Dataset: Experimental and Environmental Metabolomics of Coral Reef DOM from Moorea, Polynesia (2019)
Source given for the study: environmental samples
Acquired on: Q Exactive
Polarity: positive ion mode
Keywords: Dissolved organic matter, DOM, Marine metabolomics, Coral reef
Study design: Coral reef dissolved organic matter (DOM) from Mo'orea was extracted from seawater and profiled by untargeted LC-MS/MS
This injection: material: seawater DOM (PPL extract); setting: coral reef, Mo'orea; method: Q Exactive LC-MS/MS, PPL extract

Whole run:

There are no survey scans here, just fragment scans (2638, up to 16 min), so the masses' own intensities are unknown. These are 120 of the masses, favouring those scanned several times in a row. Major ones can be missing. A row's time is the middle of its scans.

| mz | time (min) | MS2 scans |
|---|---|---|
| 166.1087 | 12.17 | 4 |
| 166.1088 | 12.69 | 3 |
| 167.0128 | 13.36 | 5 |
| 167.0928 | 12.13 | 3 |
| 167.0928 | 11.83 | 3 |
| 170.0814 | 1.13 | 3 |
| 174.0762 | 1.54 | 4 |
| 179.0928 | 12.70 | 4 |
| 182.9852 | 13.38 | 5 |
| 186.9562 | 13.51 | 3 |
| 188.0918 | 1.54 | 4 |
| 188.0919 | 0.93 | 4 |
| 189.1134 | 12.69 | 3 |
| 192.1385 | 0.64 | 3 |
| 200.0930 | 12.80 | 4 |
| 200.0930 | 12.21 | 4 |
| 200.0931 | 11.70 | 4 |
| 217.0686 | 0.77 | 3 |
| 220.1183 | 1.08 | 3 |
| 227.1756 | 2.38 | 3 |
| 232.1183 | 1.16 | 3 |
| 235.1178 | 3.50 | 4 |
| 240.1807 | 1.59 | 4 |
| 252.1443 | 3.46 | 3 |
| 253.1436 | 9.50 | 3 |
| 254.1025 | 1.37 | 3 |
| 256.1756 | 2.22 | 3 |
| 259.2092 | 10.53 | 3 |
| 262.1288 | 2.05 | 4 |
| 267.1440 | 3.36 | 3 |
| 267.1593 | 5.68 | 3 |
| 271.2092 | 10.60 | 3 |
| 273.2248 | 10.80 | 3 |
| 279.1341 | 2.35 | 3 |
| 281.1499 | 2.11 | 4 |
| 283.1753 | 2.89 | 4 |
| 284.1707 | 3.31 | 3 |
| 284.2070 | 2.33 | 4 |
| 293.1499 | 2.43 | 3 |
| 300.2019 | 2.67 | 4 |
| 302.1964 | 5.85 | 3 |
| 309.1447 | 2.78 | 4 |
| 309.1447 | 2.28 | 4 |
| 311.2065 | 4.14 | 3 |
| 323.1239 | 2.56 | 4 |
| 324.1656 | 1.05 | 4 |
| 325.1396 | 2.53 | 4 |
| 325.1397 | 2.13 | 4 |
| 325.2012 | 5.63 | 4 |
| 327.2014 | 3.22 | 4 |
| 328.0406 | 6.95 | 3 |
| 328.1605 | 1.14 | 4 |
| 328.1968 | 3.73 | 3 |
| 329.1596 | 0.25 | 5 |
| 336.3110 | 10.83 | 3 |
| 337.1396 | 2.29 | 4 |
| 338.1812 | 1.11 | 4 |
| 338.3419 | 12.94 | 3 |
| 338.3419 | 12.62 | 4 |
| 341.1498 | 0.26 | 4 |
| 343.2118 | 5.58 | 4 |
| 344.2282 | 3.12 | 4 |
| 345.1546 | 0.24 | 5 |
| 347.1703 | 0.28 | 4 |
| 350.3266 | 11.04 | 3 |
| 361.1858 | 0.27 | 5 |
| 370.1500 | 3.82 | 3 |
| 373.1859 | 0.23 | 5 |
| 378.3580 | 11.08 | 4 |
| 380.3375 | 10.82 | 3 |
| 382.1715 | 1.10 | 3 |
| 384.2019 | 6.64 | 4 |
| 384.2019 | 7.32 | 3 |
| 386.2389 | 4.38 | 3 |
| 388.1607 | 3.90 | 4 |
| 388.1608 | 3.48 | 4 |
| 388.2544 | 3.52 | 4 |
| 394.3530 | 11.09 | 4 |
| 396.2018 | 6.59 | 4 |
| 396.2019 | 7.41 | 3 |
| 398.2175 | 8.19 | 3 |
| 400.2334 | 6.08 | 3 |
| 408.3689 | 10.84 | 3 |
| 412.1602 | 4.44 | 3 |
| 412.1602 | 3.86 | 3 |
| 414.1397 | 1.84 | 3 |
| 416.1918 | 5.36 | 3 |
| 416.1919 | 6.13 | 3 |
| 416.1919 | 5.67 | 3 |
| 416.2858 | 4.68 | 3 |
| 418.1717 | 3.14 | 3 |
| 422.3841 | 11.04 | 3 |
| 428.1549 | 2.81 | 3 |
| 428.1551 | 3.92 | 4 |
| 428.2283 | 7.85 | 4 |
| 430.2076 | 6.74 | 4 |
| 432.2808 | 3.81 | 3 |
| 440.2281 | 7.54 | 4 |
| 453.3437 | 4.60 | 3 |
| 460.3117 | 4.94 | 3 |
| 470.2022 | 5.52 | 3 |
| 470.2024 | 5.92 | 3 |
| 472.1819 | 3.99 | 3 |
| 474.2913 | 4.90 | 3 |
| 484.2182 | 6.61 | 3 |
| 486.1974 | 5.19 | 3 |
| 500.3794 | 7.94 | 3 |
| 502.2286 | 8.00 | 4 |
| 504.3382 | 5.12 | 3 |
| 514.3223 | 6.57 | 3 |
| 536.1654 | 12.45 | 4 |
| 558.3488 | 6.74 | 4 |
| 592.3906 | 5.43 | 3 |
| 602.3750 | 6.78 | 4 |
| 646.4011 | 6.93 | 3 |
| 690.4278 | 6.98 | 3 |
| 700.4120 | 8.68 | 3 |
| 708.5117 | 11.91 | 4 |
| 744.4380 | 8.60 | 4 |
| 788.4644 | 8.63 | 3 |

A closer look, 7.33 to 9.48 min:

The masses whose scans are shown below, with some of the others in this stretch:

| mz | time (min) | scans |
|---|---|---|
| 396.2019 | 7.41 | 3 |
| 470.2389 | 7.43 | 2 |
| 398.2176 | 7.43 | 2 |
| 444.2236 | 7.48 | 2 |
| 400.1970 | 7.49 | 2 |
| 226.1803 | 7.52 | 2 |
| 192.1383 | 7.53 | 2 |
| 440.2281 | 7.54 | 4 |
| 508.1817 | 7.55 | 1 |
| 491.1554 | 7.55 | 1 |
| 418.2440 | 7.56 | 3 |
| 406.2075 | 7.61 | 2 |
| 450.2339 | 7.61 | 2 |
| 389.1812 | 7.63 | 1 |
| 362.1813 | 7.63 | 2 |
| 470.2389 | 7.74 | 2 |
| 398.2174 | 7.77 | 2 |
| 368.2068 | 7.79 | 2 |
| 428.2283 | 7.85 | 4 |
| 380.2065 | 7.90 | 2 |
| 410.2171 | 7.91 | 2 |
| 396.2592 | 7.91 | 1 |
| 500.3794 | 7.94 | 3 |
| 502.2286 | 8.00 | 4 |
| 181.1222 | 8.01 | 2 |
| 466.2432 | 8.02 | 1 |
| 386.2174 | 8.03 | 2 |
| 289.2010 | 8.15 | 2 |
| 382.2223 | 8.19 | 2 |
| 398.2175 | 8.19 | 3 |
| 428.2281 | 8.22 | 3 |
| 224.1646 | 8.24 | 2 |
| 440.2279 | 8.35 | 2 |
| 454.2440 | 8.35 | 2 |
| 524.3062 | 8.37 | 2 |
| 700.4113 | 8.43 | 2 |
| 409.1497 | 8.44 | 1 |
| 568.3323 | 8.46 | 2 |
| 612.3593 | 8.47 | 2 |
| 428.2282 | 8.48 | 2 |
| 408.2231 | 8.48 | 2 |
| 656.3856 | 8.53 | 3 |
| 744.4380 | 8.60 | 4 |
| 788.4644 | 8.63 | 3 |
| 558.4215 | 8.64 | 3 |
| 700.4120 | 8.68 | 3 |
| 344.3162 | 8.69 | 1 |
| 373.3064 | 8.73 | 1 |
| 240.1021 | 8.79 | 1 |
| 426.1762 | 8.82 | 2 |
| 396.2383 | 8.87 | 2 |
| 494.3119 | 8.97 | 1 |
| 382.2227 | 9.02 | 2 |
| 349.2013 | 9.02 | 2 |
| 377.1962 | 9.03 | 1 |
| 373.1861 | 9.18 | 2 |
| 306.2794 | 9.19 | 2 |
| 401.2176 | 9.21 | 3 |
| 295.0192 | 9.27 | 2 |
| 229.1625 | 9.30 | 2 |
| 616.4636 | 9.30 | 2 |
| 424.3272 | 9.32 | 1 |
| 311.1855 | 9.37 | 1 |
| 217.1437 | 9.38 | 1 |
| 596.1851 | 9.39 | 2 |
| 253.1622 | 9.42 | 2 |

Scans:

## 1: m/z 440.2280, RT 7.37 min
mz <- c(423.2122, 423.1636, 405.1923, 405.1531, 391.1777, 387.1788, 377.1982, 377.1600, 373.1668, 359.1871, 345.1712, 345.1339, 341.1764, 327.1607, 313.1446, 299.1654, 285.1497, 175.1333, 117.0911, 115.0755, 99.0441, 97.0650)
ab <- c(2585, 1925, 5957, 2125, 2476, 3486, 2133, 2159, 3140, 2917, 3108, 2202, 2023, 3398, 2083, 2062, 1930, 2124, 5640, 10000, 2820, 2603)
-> Likely formula C22H30O8 ([M+NH4]+, ion C22H34NO8+). (p = 0.98).
Assigned peaks: 405.1923 C22H29O7+ (H2O + NH3 lost) | 377.1600 C20H25O7+ | 345.1712 C20H25O5+ | 345.1339 C19H21O6+ | 313.1446 C19H21O4+ | 299.1654 C19H23O3+ | 175.1333 C9H19O3+ | 117.0911 C6H13O2+ | 115.0755 C6H11O2+ | 99.0441 C5H7O2+ | 97.0650 C6H9O+

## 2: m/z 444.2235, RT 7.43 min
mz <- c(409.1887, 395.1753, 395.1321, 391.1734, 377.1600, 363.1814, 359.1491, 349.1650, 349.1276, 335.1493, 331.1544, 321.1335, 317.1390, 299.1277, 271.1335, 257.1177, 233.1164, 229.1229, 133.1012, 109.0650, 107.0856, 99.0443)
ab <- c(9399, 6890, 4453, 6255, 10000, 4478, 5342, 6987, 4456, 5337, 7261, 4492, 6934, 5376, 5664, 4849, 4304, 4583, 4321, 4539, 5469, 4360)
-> Likely formula C21H30O9 ([M+NH4]+, ion C21H34NO9+). (p = 0.93).
Assigned peaks: 377.1600 C20H25O7+ | 363.1814 C20H27O6+ | 359.1491 C20H23O6+ | 349.1650 C19H25O6+ | 349.1276 C18H21O7+ | 335.1493 C18H23O6+ | 331.1544 C19H23O5+ | 317.1390 C18H21O5+ | 299.1277 C18H19O4+ | 229.1229 C15H17O2+ | 133.1012 C10H13+ | 109.0650 C7H9O+ | 107.0856 C8H11+ | 99.0443 C5H7O2+

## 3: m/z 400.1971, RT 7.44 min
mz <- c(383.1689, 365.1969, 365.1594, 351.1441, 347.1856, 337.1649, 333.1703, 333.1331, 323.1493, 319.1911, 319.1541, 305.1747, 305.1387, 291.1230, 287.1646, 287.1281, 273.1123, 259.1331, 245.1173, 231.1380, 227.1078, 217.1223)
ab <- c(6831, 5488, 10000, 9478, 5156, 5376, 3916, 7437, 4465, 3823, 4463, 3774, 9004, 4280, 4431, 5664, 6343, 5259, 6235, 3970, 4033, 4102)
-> Likely formula C19H26O8 ([M+NH4]+, ion C19H30NO8+). (p = 0.96).
Assigned peaks: 365.1594 C19H25O7+ (H2O + NH3 lost) | 351.1441 C18H23O7+ | 337.1649 C18H25O6+ (CH5NO2 lost) | 333.1331 C18H21O6+ | 323.1493 C17H23O6+ (C2H7NO2 lost) | 319.1541 C18H23O5+ | 305.1747 C18H25O4+ (CH5NO4 lost) | 305.1387 C17H21O5+ | 291.1230 C16H19O5+ | 287.1646 C18H23O3+ | 287.1281 C17H19O4+ | 273.1123 C16H17O4+ | 259.1331 C16H19O3+ | 231.1380 C15H19O2+ | 217.1223 C14H17O2+

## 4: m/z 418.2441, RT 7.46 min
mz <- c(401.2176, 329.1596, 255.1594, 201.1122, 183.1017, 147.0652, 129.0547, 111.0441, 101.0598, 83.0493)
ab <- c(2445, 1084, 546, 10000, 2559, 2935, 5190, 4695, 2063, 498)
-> Tentative: (AA-BD)2 cylic (C20H32O8, [M+NH4]+), O=C1CCCCC(=O)OCCCCOC(=O)CCCCC(=O)OCCCCO1, or a close isomer.
Assigned peaks: 401.2176 C20H33O8+ (NH3 lost) | 255.1594 C14H23O4+ | 201.1122 C10H17O4+ | 183.1017 C10H15O3+ | 147.0652 C6H11O4+ | 129.0547 C6H9O3+ | 111.0441 C6H7O2+ | 101.0598 C5H9O2+ | 83.0493 C5H7O+

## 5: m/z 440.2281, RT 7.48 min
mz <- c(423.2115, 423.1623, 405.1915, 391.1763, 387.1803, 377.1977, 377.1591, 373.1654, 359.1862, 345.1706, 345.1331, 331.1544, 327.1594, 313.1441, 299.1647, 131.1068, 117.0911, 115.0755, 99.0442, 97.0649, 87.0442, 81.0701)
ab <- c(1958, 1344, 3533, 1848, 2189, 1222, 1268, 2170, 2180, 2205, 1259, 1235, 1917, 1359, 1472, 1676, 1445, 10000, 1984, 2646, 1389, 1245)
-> Likely formula C22H30O8 ([M+NH4]+, ion C22H34NO8+). (p = 0.96).
Assigned peaks: 405.1915 C22H29O7+ (H2O + NH3 lost) | 391.1763 C21H27O7+ | 387.1803 C22H27O6+ (2 H2O + NH3 lost) | 377.1591 C20H25O7+ | 373.1654 C21H25O6+ | 359.1862 C21H27O5+ | 345.1706 C20H25O5+ | 345.1331 C19H21O6+ | 331.1544 C19H23O5+ | 327.1594 C20H23O4+ | 313.1441 C19H21O4+ | 299.1647 C19H23O3+ | 131.1068 C7H15O2+ | 117.0911 C6H13O2+ | 115.0755 C6H11O2+ | 99.0442 C5H7O2+ | 97.0649 C6H9O+ | 87.0442 C4H7O2+ | 81.0701 C6H9+

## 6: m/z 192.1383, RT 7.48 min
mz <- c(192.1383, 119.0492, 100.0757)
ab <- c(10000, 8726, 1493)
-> C12H17NO, seen as [M+H]+; assigned to DEET, CCN(CC)C(=O)c1cccc(C)c1. (p = 0.94). Class: Benzene and substituted derivatives.
Assigned peaks: 192.1383 precursor | 119.0492 C8H7O+ (C4H11N lost) | 100.0757 C5H10NO+ (C7H8 lost)
Chance of each structure for C12H17NO [M+H]+: DEET, CCN(CC)C(=O)c1cccc(C)c1: 0.94 | other: 0.06

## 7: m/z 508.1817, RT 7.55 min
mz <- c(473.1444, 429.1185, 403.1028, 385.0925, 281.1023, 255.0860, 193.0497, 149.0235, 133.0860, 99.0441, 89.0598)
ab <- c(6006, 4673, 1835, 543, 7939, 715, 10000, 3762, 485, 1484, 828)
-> [M+NH4]+ of C24H26O11; a weak lead is O=C(OCCO)c1ccc(C(=O)OCCOC(=O)c2ccc(C(=O)OCCOCCO)cc2)cc1 or something close to it. (p = 0.51).
Assigned peaks: 473.1444 C24H25O10+ (H2O + NH3 lost) | 429.1185 C22H21O9+ | 403.1028 C20H19O9+ | 281.1023 C14H17O6+ | 255.0860 C12H15O6+ | 193.0497 C10H9O4+ | 149.0235 C8H5O3+ | 133.0860 C6H13O3+ | 99.0441 C5H7O2+ | 89.0598 C4H9O2+
Chance of each structure for C24H26O11 [M+NH4]+: O=C(OCCO)c1ccc(C(=O)OCCOC(=O)c2ccc(C(=O)OCCOCCO)cc2)cc1: 0.14 | other: 0.86

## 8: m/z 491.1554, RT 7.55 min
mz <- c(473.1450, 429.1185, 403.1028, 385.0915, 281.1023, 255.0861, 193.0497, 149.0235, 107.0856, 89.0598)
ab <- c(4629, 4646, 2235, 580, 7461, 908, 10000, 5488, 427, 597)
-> Elutes with scan 7, and together they fit one molecule, C24H26O11, as [M+NH4]+ there and [M+H]+ here. The ion is then C24H27O11+.
Assigned peaks: 473.1450 C24H25O10+ (H2O lost) | 429.1185 C22H21O9+ (C2H6O2 lost) | 403.1028 C20H19O9+ (C4H8O2 lost) | 385.0915 C20H17O8+ | 281.1023 C14H17O6+ | 255.0861 C12H15O6+ | 193.0497 C10H9O4+ | 149.0235 C8H5O3+ | 107.0856 C8H11+ | 89.0598 C4H9O2+

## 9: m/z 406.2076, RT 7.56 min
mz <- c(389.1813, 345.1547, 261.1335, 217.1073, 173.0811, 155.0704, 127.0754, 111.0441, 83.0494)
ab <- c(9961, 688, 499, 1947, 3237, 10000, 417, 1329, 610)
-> [M+NH4]+ of C18H28O9; best candidate, uncertain: 1,4,7,14,17-pentaoxacyclotricosane-8,13,18,23-tetrone, O=C1CCCCC(=O)OCCOC(=O)CCCCC(=O)OCCOCCO1. (p = 0.64). Class: Carboxylic acids and derivatives.
Assigned peaks: 389.1813 C18H29O9+ (NH3 lost) | 345.1547 C16H25O8+ (C2H7NO lost) | 261.1335 C12H21O6+ | 217.1073 C10H17O5+ | 173.0811 C8H13O4+ | 155.0704 C8H11O3+ | 127.0754 C7H11O2+ | 111.0441 C6H7O2+ | 83.0494 C5H7O+
Chance of each structure for C18H28O9 [M+NH4]+: 1,4,7,14,17-pentaoxacyclotricosane-8,13,18,23-tetrone, O=C1CCCCC(=O)OCCOC(=O)CCCCC(=O)OCCOCCO1: 0.64 | other: 0.36

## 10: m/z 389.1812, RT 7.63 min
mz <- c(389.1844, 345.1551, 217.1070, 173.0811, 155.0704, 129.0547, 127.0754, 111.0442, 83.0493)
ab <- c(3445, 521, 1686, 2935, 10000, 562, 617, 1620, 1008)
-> Comes out with scan 9, and the two masses fit one molecule, C18H28O9, as [M+NH4]+ there and [M+H]+ here. That would make the ion C18H29O9+.
Assigned peaks: 389.1844 precursor | 345.1551 C16H25O8+ (C2H4O lost) | 217.1070 C10H17O5+ | 173.0811 C8H13O4+ | 155.0704 C8H11O3+ | 129.0547 C6H9O3+ | 127.0754 C7H11O2+ | 111.0442 C6H7O2+ | 83.0493 C5H7O+

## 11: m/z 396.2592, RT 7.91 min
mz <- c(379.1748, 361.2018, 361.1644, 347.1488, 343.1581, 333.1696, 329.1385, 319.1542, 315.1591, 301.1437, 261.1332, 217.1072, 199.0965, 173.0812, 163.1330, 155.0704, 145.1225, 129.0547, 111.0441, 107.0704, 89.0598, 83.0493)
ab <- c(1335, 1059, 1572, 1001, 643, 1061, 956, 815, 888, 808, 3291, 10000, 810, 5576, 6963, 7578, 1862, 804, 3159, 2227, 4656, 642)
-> Likely formula C18H34O8 ([M+NH4]+, ion C18H38NO8+). (p = 0.97).
Assigned peaks: 217.1072 C10H17O5+ | 199.0965 C10H15O4+ | 173.0812 C8H13O4+ | 163.1330 C8H19O3+ | 155.0704 C8H11O3+ | 145.1225 C8H17O2+ | 129.0547 C6H9O3+ | 111.0441 C6H7O2+ | 107.0704 C4H11O3+ | 89.0598 C4H9O2+ | 83.0493 C5H7O+
Chance of each structure for C18H34O8 [M+NH4]+: CCCCOCCOCCOC(=O)CCCCC(=O)OCCOCCO (in silico): 0.19 | other: 0.81

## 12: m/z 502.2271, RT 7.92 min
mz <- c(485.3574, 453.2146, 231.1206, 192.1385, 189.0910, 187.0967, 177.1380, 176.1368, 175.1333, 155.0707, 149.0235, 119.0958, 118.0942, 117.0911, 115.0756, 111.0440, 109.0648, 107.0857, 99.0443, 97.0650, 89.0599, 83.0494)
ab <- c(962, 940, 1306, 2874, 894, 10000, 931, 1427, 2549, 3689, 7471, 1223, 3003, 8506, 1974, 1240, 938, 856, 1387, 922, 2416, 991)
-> Composition C23H36NO11+; not identified further. (p = 0.97). Class: Carboxylic acids and derivatives.
Assigned peaks: 192.1385 C12H18NO+ | 189.0910 C12H13O2+ | 187.0967 C9H15O4+ | 175.1333 C9H19O3+ | 155.0707 C8H11O3+ | 149.0235 C8H5O3+ | 117.0911 C6H13O2+ | 115.0756 C6H11O2+ | 111.0440 C6H7O2+ | 109.0648 C7H9O+ | 107.0857 C8H11+ | 99.0443 C5H7O2+ | 97.0650 C6H9O+ | 89.0599 C4H9O2+ | 83.0494 C5H7O+

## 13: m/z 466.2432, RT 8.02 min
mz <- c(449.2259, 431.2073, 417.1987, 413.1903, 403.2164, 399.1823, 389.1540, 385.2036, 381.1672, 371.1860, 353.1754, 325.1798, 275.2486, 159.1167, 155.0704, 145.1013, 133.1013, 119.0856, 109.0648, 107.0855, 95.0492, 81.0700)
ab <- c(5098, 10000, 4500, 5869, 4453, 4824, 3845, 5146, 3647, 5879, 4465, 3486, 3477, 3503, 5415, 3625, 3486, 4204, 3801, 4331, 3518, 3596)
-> Likely formula C24H32O8 ([M+NH4]+, ion C24H36NO8+). (p = 0.96).
Assigned peaks: 431.2073 C24H31O7+ (H2O + NH3 lost) | 371.1860 C22H27O5+ | 353.1754 C22H25O4+ | 325.1798 C21H25O3+ | 159.1167 C12H15+ | 155.0704 C8H11O3+ | 145.1013 C11H13+ | 133.1013 C10H13+ | 119.0856 C9H11+ | 109.0648 C7H9O+ | 107.0855 C8H11+ | 95.0492 C6H7O+ | 81.0700 C6H9+

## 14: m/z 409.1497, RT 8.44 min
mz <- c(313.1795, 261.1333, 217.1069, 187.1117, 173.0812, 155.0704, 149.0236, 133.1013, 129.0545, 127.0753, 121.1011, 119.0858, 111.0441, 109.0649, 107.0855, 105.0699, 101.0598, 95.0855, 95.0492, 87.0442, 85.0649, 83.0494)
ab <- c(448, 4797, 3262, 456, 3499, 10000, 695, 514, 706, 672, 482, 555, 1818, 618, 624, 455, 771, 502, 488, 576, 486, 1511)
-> Composition C20H25O9+; not identified further. (p = 0.98).
Assigned peaks: 261.1333 C12H21O6+ | 217.1069 C10H17O5+ | 187.1117 C13H15O+ | 173.0812 C8H13O4+ | 155.0704 C8H11O3+ | 149.0236 C8H5O3+ | 133.1013 C10H13+ | 129.0545 C6H9O3+ | 127.0753 C7H11O2+ | 121.1011 C9H13+ | 119.0858 C9H11+ | 111.0441 C6H7O2+ | 109.0649 C7H9O+ | 107.0855 C8H11+ | 105.0699 C8H9+ | 101.0598 C5H9O2+ | 95.0855 C7H11+ | 95.0492 C6H7O+ | 87.0442 C4H7O2+ | 85.0649 C5H9O+ | 83.0494 C5H7O+

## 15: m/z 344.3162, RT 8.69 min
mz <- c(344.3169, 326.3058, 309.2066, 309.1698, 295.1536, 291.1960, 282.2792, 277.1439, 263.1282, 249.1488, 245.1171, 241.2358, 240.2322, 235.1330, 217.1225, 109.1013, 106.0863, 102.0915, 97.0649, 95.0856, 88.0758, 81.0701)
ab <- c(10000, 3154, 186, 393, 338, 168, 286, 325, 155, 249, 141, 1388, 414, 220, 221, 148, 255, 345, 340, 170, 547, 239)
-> Composition C20H42NO3+; not identified further. (p = 1.00).
Assigned peaks: 344.3169 precursor | 326.3058 C20H40NO2+ (H2O lost) | 282.2792 C18H36NO+ (C2H6O2 lost) | 240.2322 C15H30NO+ | 109.1013 C8H13+ | 97.0649 C6H9O+ | 95.0856 C7H11+ | 81.0701 C6H9+

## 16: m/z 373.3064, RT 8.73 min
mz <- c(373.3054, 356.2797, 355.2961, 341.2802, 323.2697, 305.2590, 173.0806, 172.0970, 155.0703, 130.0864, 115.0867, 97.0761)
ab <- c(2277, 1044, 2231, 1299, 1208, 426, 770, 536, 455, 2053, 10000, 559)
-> Likely formula C20H40N2O4 ([M+H]+, ion C20H41N2O4+). (p = 0.99). Class: Carboxylic acids and derivatives.
Assigned peaks: 373.3054 precursor | 356.2797 C20H38NO4+ (NH3 lost) | 355.2961 C20H39N2O3+ (H2O lost) | 341.2802 C19H37N2O3+ (CH4O lost) | 323.2697 C19H35N2O2+ | 305.2590 C19H33N2O+ | 173.0806 C8H13O4+ | 172.0970 C8H14NO3+ | 155.0703 C8H11O3+ | 130.0864 C6H12NO2+ | 115.0867 C5H11N2O+ | 97.0761 C5H9N2+
Chance of each structure for C20H40N2O4 [M+H]+: CCCCCCCCCCCCC(O)CC(=O)NC(CCCN)C(=O)O (in silico): 0.06 | other: 0.94

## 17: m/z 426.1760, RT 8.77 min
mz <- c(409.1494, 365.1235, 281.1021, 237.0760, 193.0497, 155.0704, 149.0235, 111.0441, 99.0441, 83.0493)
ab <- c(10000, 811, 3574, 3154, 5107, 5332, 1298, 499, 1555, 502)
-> Likely formula C20H24O9 ([M+NH4]+, ion C20H28NO9+). (p = 0.93).
Assigned peaks: 409.1494 C20H25O9+ (NH3 lost) | 365.1235 C18H21O8+ (C2H7NO lost) | 281.1021 C14H17O6+ | 237.0760 C12H13O5+ | 193.0497 C10H9O4+ | 155.0704 C8H11O3+ | 149.0235 C8H5O3+ | 111.0441 C6H7O2+ | 99.0441 C5H7O2+ | 83.0493 C5H7O+
Chance of each structure for C20H24O9 [M+NH4]+: O=C1CCCCC(=O)OCCOC(=O)c2cccc(c2)C(=O)OCCOCCO1: 0.10 | O=C1CCCCC(=O)OCCOC(=O)c2ccccc2C(=O)OCCOCCO1: 0.05 | other: 0.85

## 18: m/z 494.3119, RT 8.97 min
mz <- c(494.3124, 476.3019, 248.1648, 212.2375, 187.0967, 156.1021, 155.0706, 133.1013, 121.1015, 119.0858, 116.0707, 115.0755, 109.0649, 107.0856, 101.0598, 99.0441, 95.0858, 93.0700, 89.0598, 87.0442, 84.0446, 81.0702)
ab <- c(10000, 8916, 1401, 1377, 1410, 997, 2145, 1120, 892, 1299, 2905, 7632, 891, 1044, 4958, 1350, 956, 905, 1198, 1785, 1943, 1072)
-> Composition C27H44NO7+; not identified further. (p = 0.96).
Assigned peaks: 494.3124 precursor | 476.3019 C27H42NO6+ (H2O lost) | 248.1648 C15H22NO2+ | 212.2375 C14H30N+ | 187.0967 C9H15O4+ | 156.1021 C8H14NO2+ | 155.0706 C8H11O3+ | 133.1013 C10H13+ | 121.1015 C9H13+ | 119.0858 C9H11+ | 116.0707 C5H10NO2+ | 115.0755 C6H11O2+ | 109.0649 C7H9O+ | 107.0856 C8H11+ | 101.0598 C5H9O2+ | 99.0441 C5H7O2+ | 95.0858 C7H11+ | 93.0700 C7H9+ | 87.0442 C4H7O2+ | 84.0446 C4H6NO+ | 81.0702 C6H9+

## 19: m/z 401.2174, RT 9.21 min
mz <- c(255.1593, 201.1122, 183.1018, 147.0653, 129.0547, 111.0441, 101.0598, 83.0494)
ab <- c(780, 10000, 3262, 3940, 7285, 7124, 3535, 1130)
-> Composition C20H33O8+; not identified further. (p = 1.00). Class: Carboxylic acids and derivatives.
Assigned peaks: 255.1593 C14H23O4+ | 201.1122 C10H17O4+ | 183.1018 C10H15O3+ | 147.0653 C6H11O4+ | 129.0547 C6H9O3+ | 111.0441 C6H7O2+ | 101.0598 C5H9O2+ | 83.0494 C5H7O+

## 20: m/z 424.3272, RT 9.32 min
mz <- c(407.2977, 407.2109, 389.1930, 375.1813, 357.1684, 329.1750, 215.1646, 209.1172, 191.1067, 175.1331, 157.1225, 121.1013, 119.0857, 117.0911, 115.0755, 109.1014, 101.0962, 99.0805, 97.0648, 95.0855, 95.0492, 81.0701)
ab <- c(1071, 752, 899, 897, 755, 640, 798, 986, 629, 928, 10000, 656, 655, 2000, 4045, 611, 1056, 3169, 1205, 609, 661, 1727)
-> Likely formula C21H42O7 ([M+NH4]+, ion C21H46NO7+). (p = 0.95). Class: Organooxygen compounds.
Assigned peaks: 215.1646 C12H23O3+ | 209.1172 C12H17O3+ | 191.1067 C12H15O2+ | 175.1331 C9H19O3+ | 157.1225 C9H17O2+ | 121.1013 C9H13+ | 119.0857 C9H11+ | 117.0911 C6H13O2+ | 115.0755 C6H11O2+ | 109.1014 C8H13+ | 101.0962 C6H13O+ | 99.0805 C6H11O+ | 97.0648 C6H9O+ | 95.0855 C7H11+ | 95.0492 C6H7O+ | 81.0701 C6H9+
Chance of each structure for C21H42O7 [M+NH4]+: C=CCOCC(C)OCC(C)OCC(C)OCC(C)OCC(C)OCC(C)O: 0.41 | other: 0.59

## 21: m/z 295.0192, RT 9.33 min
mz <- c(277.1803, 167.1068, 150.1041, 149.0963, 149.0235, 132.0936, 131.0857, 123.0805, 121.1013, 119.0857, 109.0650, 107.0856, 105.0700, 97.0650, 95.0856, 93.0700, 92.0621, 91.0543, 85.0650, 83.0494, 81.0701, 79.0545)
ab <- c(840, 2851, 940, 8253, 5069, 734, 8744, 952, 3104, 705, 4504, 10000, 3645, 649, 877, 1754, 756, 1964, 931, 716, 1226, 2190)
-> Small ions: 93.0700 C7H9+, 91.0543 C7H7+, 85.0650 C5H9O+, 83.0494 C5H7O+, 81.0701 C6H9+, 79.0545 C6H7+.

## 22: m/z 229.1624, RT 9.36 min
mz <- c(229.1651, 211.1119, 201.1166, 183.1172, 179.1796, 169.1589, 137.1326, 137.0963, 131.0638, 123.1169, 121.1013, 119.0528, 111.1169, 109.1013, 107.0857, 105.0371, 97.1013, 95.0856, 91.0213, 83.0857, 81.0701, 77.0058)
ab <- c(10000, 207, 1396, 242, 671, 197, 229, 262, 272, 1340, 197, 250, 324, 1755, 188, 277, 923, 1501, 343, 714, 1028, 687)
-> Small ions: 169.1589 C11H21O+, 137.1326 C10H17+, 123.1169 C9H15+, 111.1169 C8H15+, 109.1013 C8H13+, 97.1013 C7H13+, 95.0856 C7H11+, 83.0857 C6H11+, 81.0701 C6H9+.

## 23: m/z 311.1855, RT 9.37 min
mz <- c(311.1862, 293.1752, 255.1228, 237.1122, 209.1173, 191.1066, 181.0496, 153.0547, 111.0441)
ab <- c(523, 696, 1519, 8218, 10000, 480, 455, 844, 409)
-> Likely formula C17H26O5 ([M+H]+, ion C17H27O5+). (p = 0.83).
Assigned peaks: 311.1862 precursor | 293.1752 C17H25O4+ (H2O lost) | 255.1228 C13H19O5+ (C4H8 lost) | 237.1122 C13H17O4+ (C4H10O lost) | 209.1173 C12H17O3+ | 191.1066 C12H15O2+ | 181.0496 C9H9O4+ | 153.0547 C8H9O3+ | 111.0441 C6H7O2+

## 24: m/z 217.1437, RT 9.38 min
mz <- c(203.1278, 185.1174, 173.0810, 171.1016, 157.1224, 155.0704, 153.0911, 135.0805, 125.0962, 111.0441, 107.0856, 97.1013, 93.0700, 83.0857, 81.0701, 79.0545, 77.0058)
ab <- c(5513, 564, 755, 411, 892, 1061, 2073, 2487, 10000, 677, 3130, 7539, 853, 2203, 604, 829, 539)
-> [M+H]+ of C11H20O4, probably Dimethyl azelate, COC(=O)CCCCCCCC(=O)OC. (p = 0.71). Class: Fatty Acyls.
Assigned peaks: 203.1278 C10H19O4+ (CH2 lost) | 185.1174 C10H17O3+ (CH4O lost) | 173.0810 C8H13O4+ (C3H8 lost) | 171.1016 C9H15O3+ (C2H6O lost) | 157.1224 C9H17O2+ (C2H4O2 lost) | 155.0704 C8H11O3+ | 153.0911 C9H13O2+ | 135.0805 C9H11O+ | 125.0962 C8H13O+ (C3H8O3 lost) | 111.0441 C6H7O2+ | 107.0856 C8H11+ | 97.1013 C7H13+ | 93.0700 C7H9+ | 83.0857 C6H11+ | 81.0701 C6H9+ | 79.0545 C6H7+
Chance of each structure for C11H20O4 [M+H]+: Dimethyl azelate, COC(=O)CCCCCCCC(=O)OC: 0.71 | 10-Methoxy-10-oxodecanoic acid, COC(=O)CCCCCCCCC(=O)O: 0.04 | other: 0.25

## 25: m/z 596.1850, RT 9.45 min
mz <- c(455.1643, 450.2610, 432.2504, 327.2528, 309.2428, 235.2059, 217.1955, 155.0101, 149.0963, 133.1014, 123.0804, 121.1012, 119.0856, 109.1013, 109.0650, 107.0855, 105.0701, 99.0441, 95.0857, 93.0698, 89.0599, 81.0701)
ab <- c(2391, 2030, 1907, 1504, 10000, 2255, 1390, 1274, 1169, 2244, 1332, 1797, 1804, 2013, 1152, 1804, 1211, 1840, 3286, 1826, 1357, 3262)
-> Small ions: 149.0963 C10H13O+, 133.1014 C10H13+, 123.0804 C8H11O+, 121.1012 C9H13+, 119.0856 C9H11+, 109.1013 C8H13+, 109.0650 C7H9O+, 107.0855 C8H11+, 105.0701 C8H9+, 99.0441 C5H7O2+, 95.0857 C7H11+, 93.0698 C7H9+, 89.0599 C4H9O2+, 81.0701 C6H9+.

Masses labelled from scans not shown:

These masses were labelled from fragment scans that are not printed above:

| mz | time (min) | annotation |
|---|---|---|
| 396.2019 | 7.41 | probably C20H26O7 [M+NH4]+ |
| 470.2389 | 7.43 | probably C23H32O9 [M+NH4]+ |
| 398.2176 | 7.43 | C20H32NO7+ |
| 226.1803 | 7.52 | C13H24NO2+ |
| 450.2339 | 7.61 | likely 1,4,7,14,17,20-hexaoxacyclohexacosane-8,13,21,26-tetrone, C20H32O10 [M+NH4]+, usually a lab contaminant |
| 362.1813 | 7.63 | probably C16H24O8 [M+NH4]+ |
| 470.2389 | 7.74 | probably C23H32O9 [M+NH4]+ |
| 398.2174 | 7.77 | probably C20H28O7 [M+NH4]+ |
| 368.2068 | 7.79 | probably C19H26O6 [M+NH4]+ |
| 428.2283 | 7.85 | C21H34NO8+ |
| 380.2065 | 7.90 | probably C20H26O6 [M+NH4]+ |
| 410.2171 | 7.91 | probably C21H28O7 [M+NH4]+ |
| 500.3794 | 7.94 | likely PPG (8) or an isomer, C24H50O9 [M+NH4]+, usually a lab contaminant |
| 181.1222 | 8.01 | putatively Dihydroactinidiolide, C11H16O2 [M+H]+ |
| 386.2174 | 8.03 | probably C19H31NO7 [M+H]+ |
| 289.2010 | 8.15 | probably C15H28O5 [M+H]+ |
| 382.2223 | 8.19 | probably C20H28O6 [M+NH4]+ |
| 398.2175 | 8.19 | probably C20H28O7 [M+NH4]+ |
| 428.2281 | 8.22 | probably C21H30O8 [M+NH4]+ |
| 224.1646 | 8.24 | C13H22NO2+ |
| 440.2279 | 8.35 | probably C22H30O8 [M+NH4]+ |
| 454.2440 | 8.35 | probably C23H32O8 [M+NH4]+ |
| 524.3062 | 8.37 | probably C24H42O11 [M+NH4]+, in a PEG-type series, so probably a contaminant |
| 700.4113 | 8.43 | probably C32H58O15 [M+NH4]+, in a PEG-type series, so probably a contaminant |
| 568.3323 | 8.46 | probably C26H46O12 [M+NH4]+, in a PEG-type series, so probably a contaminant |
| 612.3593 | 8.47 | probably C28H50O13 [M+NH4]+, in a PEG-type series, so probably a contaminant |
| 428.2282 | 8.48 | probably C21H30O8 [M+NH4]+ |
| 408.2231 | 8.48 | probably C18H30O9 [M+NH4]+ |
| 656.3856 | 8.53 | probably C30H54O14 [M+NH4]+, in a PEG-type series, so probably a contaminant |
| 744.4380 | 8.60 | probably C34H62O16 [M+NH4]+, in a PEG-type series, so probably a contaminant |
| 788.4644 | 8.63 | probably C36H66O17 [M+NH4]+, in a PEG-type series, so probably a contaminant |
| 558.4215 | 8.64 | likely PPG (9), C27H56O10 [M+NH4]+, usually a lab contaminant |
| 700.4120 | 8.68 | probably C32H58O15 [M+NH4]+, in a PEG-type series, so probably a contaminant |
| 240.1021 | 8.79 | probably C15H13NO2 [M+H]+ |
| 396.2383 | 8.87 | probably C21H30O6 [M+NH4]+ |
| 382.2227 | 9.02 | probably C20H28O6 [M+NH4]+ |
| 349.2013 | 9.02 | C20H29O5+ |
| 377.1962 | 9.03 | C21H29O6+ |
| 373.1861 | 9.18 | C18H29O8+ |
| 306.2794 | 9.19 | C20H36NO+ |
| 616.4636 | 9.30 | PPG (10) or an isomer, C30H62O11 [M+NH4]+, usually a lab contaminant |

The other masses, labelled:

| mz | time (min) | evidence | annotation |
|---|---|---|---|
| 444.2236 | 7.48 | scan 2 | probably C21H30O9 [M+NH4]+ |
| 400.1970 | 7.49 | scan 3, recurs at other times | probably C19H26O8 [M+NH4]+ (perhaps background, or a peak's tail) |
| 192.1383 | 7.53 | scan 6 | DEET, C12H17NO [M+H]+ |
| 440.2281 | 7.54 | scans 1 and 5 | probably C22H30O8 [M+NH4]+ |
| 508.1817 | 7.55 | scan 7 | tentatively O=C(OCCO)c1ccc(C(=O)OCCOC(=O)c2ccc(C(=O)OCCOCCO)cc2)cc1 or an isomer, C24H26O11 [M+NH4]+, usually a lab contaminant |
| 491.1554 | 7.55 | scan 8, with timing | probably [M+H]+ of the molecule that gives 508.1817 (C24H26O11), usually a lab contaminant |
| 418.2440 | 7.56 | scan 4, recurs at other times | tentatively (AA-BD)2 cylic or an isomer, C20H32O8 [M+NH4]+, usually a lab contaminant (perhaps background, or a peak's tail) |
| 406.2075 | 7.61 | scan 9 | tentatively 1,4,7,14,17-pentaoxacyclotricosane-8,13,18,23-tetrone, C18H28O9 [M+NH4]+, usually a lab contaminant |
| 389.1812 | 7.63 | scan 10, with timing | probably [M+H]+ of the molecule that gives 406.2075 (C18H28O9), usually a lab contaminant |
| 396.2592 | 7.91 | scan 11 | probably C18H34O8 [M+NH4]+ |
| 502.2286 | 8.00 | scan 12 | C23H36NO11+ |
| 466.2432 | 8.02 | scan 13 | probably C24H32O8 [M+NH4]+ |
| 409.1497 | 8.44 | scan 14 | C20H25O9+ |
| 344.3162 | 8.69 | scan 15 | C20H42NO3+ |
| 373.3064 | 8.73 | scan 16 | probably C20H40N2O4 [M+H]+ |
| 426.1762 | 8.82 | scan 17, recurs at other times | probably C20H24O9 [M+NH4]+ (perhaps background, or a peak's tail) |
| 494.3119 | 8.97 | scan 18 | C27H44NO7+ |
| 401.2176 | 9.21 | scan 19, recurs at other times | C20H33O8+ (perhaps background, or a peak's tail) |
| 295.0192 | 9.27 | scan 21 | unknown |
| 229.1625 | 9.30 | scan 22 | unknown |
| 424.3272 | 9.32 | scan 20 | probably C21H42O7 [M+NH4]+ |
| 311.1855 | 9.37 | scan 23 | probably C17H26O5 [M+H]+ |
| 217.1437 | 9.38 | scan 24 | likely Dimethyl azelate, C11H20O4 [M+H]+ |
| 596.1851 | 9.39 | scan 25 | unknown |
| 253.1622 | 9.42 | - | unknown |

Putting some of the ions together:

- At 7.55 min, 2 masses probably come from one molecule, tentatively O=C(OCCO)c1ccc(C(=O)OCCOC(=O)c2ccc(C(=O)OCCOCCO)cc2)cc1 or an isomer (C24H26O11), usually a lab contaminant: 508.1817 [M+NH4]+ and 491.1554 [M+H]+.
- At 7.61 min, 2 masses probably come from one molecule, tentatively 1,4,7,14,17-pentaoxacyclotricosane-8,13,18,23-tetrone (C18H28O9), usually a lab contaminant: 406.2075 [M+NH4]+ and 389.1812 [M+H]+.